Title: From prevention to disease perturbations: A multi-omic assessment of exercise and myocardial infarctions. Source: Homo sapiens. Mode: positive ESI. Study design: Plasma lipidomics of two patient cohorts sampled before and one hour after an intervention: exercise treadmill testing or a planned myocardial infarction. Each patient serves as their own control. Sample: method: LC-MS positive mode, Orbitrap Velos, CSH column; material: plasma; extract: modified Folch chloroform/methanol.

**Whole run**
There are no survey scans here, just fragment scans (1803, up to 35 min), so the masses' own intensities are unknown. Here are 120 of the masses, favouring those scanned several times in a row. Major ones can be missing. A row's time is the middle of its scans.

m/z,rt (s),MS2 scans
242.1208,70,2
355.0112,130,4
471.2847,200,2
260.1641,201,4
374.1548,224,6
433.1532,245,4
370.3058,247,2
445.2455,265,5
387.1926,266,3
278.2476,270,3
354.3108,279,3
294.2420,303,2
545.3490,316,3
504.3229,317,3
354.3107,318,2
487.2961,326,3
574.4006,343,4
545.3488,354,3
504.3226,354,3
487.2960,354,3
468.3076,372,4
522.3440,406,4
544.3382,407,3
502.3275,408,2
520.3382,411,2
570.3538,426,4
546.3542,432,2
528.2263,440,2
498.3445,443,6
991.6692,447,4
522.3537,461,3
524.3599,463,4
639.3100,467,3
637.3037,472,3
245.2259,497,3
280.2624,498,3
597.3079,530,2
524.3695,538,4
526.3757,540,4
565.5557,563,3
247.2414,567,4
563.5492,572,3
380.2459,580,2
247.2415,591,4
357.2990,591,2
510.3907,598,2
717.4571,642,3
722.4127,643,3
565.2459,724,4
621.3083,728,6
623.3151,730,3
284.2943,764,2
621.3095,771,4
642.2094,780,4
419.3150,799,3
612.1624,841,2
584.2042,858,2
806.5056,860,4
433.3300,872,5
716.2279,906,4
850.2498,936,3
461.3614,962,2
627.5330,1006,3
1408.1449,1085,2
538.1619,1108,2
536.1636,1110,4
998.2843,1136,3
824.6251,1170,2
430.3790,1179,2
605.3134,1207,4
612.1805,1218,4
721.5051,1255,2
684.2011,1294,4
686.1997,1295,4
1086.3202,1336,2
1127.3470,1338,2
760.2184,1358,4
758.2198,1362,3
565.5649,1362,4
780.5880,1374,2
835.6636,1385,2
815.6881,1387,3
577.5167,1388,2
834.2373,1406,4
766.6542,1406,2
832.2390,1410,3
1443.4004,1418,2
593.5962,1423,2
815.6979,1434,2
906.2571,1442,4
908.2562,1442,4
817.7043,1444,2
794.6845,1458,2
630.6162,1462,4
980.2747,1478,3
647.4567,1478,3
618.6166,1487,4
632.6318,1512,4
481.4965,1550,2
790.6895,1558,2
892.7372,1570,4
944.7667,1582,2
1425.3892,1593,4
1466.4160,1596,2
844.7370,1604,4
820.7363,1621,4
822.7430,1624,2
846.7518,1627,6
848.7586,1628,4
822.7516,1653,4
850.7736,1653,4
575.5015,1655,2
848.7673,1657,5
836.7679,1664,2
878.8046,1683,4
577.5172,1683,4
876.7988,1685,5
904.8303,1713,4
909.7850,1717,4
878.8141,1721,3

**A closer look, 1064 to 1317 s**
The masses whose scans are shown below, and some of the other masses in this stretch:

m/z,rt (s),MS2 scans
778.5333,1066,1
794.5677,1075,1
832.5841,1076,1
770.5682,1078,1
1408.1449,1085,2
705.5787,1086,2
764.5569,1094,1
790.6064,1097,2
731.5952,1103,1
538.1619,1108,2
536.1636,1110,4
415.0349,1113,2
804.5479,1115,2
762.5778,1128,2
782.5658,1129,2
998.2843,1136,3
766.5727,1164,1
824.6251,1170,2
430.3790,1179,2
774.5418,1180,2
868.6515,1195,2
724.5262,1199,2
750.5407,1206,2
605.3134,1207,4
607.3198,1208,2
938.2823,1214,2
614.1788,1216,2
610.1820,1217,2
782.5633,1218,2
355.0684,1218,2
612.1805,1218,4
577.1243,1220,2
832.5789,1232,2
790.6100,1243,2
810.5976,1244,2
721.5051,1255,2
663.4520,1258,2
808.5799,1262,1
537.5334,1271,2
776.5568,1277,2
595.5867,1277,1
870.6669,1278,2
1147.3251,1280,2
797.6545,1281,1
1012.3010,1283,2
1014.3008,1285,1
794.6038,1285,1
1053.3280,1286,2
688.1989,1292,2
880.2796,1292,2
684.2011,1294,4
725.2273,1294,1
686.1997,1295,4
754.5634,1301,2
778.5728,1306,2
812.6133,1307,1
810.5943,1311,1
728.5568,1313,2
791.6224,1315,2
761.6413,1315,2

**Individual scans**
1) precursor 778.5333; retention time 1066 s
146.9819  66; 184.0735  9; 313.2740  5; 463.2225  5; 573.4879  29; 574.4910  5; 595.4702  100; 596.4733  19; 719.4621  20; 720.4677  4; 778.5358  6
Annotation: Best ion formula, uncertain: C42H78NNaO8P+. Class: Glycerophospholipids.
Assigned peaks:
- m/z 778.5358 C42H78NNaO8P+ precursor
- m/z 719.4621 C39H69NaO8P+ loss of C3H9N
- m/z 573.4879 C37H65O4+
- m/z 463.2225 C23H37NaO6P+
- m/z 313.2740 C19H37O3+
- m/z 146.9819 C2H5NaO4P+

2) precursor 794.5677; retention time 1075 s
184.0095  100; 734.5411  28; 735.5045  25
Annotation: Best ion formula, uncertain: C45H81NO8P+. This scan alone may not settle the call.

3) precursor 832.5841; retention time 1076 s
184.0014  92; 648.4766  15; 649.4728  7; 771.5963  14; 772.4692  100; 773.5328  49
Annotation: Best ion formula, uncertain: C48H83NO8P+. This scan alone may not settle the call.
Assigned peaks:
- m/z 773.5328 C45H76NO7P+•
- m/z 648.4766 C38H67NO5P+
- m/z 184.0014 C3H7NO6P+

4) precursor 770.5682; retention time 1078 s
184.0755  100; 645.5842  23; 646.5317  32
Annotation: Best ion formula, uncertain: C43H81NO8P+.
Assigned peaks:
- m/z 646.5317 C40H73NO3P+
- m/z 184.0755 C12H10NO+

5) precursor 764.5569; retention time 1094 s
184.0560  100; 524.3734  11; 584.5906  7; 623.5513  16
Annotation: Best ion formula, uncertain: C44H79NO7P+. This scan alone may not settle the call.

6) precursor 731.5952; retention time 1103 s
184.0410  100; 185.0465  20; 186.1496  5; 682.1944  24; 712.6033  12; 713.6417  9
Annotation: Best ion formula, uncertain: C41H82N2O6P+. What was isolated is the M+2 isotope of that ion.

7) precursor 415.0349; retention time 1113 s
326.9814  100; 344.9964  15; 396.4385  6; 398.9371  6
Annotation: Likely inorganic or metal-containing ion. This scan alone may not settle the call.

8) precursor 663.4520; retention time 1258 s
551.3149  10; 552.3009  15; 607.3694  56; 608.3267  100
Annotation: The ion is C42H64O4P+. This scan alone may not settle the call. Some main peaks are unassigned, so the spectrum may be mixed.

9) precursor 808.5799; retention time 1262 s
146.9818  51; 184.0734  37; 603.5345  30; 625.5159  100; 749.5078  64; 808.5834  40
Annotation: Best ion formula, uncertain: C44H84NNaO8P+.
Assigned peaks:
- m/z 808.5834 C44H84NNaO8P+ precursor
- m/z 749.5078 C41H75NaO8P+ loss of C3H9N
- m/z 603.5345 C39H71O4+
- m/z 146.9818 C2H5NaO4P+

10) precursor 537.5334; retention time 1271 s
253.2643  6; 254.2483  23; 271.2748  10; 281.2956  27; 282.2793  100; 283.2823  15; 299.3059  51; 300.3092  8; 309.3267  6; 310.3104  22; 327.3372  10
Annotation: Tentatively N-[2-(hexadecanoylamino)ethyl]hexadecanamide, CCCCCCCCCCCCCCCC(=O)NCCNC(=O)CCCCCCCCCCCCCCC or a related isomer (C34H68N2O2, [M+H]+).
Assigned peaks:
- m/z 327.3372 C20H43N2O+
- m/z 310.3104 C20H40NO+
- m/z 309.3267 C20H41N2+
- m/z 299.3059 C18H39N2O+
- m/z 282.2793 C18H36NO+
- m/z 281.2956 C18H37N2+
- m/z 271.2748 C16H35N2O+
- m/z 254.2483 C16H32NO+
- m/z 253.2643 C16H33N2+

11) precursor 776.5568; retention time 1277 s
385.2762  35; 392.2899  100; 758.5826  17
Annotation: The ion is C45H79NO7P+.

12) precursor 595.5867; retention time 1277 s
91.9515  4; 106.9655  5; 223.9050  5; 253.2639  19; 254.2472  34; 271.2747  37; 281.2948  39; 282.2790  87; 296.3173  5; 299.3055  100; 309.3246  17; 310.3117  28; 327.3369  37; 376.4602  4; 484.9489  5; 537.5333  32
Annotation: Candidate ion formulas, none certain: C36H75N4O2+, score 0.54. Top candidate: [M+H]+ of C36H74N4O2. Under C36H75N4O2+: fragments: 537.5333 C34H69N2O2+, 327.3369 C20H43N2O+, 299.3055 C18H39N2O+, 282.2790 C18H36NO+, 281.2948 C18H37N2+, 271.2747 C16H35N2O+, 254.2472 C16H32NO+, 253.2639 C16H33N2+.

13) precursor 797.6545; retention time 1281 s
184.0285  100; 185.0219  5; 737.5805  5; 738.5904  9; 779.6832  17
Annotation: Probably SM 41:3;O2, C46H89N2O6P, as [M+H]+. This scan alone may not settle the call.
Assigned peaks:
- m/z 184.0285 C8H9O3P+•

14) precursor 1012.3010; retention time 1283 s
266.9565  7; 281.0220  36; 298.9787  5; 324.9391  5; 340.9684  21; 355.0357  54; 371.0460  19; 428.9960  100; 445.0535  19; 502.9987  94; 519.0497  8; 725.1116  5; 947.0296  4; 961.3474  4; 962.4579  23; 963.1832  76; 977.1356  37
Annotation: Likely siloxane background ion. This scan alone may not settle the call.

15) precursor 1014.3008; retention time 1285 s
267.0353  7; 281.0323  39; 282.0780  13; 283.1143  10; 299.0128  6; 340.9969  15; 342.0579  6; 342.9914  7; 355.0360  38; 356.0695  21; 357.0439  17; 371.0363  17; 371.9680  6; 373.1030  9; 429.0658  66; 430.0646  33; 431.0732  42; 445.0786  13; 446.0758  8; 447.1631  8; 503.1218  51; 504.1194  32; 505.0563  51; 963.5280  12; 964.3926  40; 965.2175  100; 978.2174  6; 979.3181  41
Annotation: Likely siloxane background ion. This scan alone may not settle the call.

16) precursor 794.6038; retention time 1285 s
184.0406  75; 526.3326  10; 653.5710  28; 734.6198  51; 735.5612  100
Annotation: The ion is C46H85NO7P+. This scan alone may not settle the call.

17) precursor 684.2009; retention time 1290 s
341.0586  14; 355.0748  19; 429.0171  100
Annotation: Likely siloxane background ion. This scan alone may not settle the call.

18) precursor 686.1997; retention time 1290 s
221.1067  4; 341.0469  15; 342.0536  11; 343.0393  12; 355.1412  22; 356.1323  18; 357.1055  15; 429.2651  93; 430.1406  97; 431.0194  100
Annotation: Likely siloxane background ion. This scan alone may not settle the call.

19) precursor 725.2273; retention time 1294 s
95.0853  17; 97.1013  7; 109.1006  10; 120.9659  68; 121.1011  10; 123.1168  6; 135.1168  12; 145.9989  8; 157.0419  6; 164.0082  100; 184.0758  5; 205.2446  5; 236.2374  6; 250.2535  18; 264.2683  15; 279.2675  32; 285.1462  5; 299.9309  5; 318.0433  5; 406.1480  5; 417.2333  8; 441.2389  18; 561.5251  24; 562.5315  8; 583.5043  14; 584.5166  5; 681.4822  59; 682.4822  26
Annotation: Fragments with one fitting formula: 135.1168 C10H15+, 123.1168 C9H15+, 121.1011 C9H13+, 109.1006 C8H13+, 97.1013 C7H13+, 95.0853 C7H11+.

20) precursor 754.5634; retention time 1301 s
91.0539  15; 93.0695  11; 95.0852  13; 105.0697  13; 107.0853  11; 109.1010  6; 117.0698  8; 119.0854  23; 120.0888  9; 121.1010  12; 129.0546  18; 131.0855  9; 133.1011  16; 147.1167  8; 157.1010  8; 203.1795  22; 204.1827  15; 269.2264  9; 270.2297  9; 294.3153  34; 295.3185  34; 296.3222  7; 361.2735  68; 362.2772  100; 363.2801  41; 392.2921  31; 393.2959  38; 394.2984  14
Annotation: Fragments with one fitting formula: 157.1010 C12H13+, 147.1167 C11H15+, 133.1011 C10H13+, 131.0855 C10H11+, 129.0546 C6H9O3+, 121.1010 C9H13+, 119.0854 C9H11+, 117.0698 C9H9+, 109.1010 C8H13+, 107.0853 C8H11+, 105.0697 C8H9+, 95.0852 C7H11+, 93.0695 C7H9+, 91.0539 C7H7+.

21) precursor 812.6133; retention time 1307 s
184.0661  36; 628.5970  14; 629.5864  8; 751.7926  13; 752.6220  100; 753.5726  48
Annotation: The ion is C46H87NO8P+. This scan alone may not settle the call.

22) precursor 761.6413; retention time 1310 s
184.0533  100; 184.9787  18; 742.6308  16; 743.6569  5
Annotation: Best ion formula, uncertain: C43H88N2O6P+. What was isolated is the M+2 isotope of that ion.

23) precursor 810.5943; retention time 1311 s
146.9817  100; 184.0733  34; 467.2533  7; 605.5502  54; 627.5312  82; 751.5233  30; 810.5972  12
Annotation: The ion is C44H86NNaO8P+. This scan alone may not settle the call.
Assigned peaks:
- m/z 810.5972 C44H86NNaO8P+ precursor
- m/z 751.5233 C41H77NaO8P+ loss of C3H9N
- m/z 627.5312 C39H72NaO4+
- m/z 605.5502 C39H73O4+
- m/z 467.2533 C23H41NaO6P+
- m/z 146.9817 C2H5NaO4P+

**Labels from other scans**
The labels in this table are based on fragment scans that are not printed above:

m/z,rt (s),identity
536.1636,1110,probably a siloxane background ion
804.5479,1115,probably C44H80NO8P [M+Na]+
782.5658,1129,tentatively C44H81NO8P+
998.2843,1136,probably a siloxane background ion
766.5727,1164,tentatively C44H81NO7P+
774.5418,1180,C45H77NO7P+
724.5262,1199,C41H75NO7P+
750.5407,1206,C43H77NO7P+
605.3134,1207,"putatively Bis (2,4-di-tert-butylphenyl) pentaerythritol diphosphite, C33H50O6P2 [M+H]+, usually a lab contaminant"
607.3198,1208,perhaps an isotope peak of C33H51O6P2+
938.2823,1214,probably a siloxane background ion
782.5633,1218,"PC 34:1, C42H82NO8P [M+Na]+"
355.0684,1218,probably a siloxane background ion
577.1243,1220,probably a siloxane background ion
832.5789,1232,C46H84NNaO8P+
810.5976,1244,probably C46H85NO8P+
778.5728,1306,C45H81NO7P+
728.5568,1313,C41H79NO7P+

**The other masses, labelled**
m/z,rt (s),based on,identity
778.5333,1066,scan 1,tentatively C42H78NNaO8P+
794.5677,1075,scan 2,tentatively C45H81NO8P+
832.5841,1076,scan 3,tentatively C48H83NO8P+
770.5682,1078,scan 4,tentatively C43H81NO8P+
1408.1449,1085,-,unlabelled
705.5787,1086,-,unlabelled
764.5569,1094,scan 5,tentatively C44H79NO7P+
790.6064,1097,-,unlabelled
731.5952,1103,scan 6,perhaps an isotope peak of C41H82N2O6P+
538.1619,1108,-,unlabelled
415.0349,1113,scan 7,probably an inorganic or metal-containing ion
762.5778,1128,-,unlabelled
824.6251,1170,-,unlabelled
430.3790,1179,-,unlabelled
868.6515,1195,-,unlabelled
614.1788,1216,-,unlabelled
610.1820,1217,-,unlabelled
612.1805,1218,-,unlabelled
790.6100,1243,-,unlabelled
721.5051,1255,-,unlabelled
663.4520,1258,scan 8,probably C42H64O4P+ (the spectrum may be mixed)
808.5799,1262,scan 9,tentatively C44H84NNaO8P+
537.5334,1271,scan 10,"tentatively N-[2-(hexadecanoylamino)ethyl]hexadecanamide or an isomer, C34H68N2O2 [M+H]+, usually a lab contaminant"
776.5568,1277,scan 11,probably C45H79NO7P+
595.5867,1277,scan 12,unlabelled
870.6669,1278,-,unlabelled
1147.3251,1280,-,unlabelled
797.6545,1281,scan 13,"likely SM 41:3;O2, C46H89N2O6P [M+H]+"
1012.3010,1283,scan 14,probably a siloxane background ion
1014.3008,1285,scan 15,probably a siloxane background ion
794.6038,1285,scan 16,probably C46H85NO7P+
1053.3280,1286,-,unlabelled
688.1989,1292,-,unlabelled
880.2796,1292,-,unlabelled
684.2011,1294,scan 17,probably a siloxane background ion
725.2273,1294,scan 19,unlabelled
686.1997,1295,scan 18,probably a siloxane background ion
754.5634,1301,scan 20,unlabelled
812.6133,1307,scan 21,probably C46H87NO8P+
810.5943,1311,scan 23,probably C44H86NNaO8P+
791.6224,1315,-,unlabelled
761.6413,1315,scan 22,perhaps an isotope peak of C43H88N2O6P+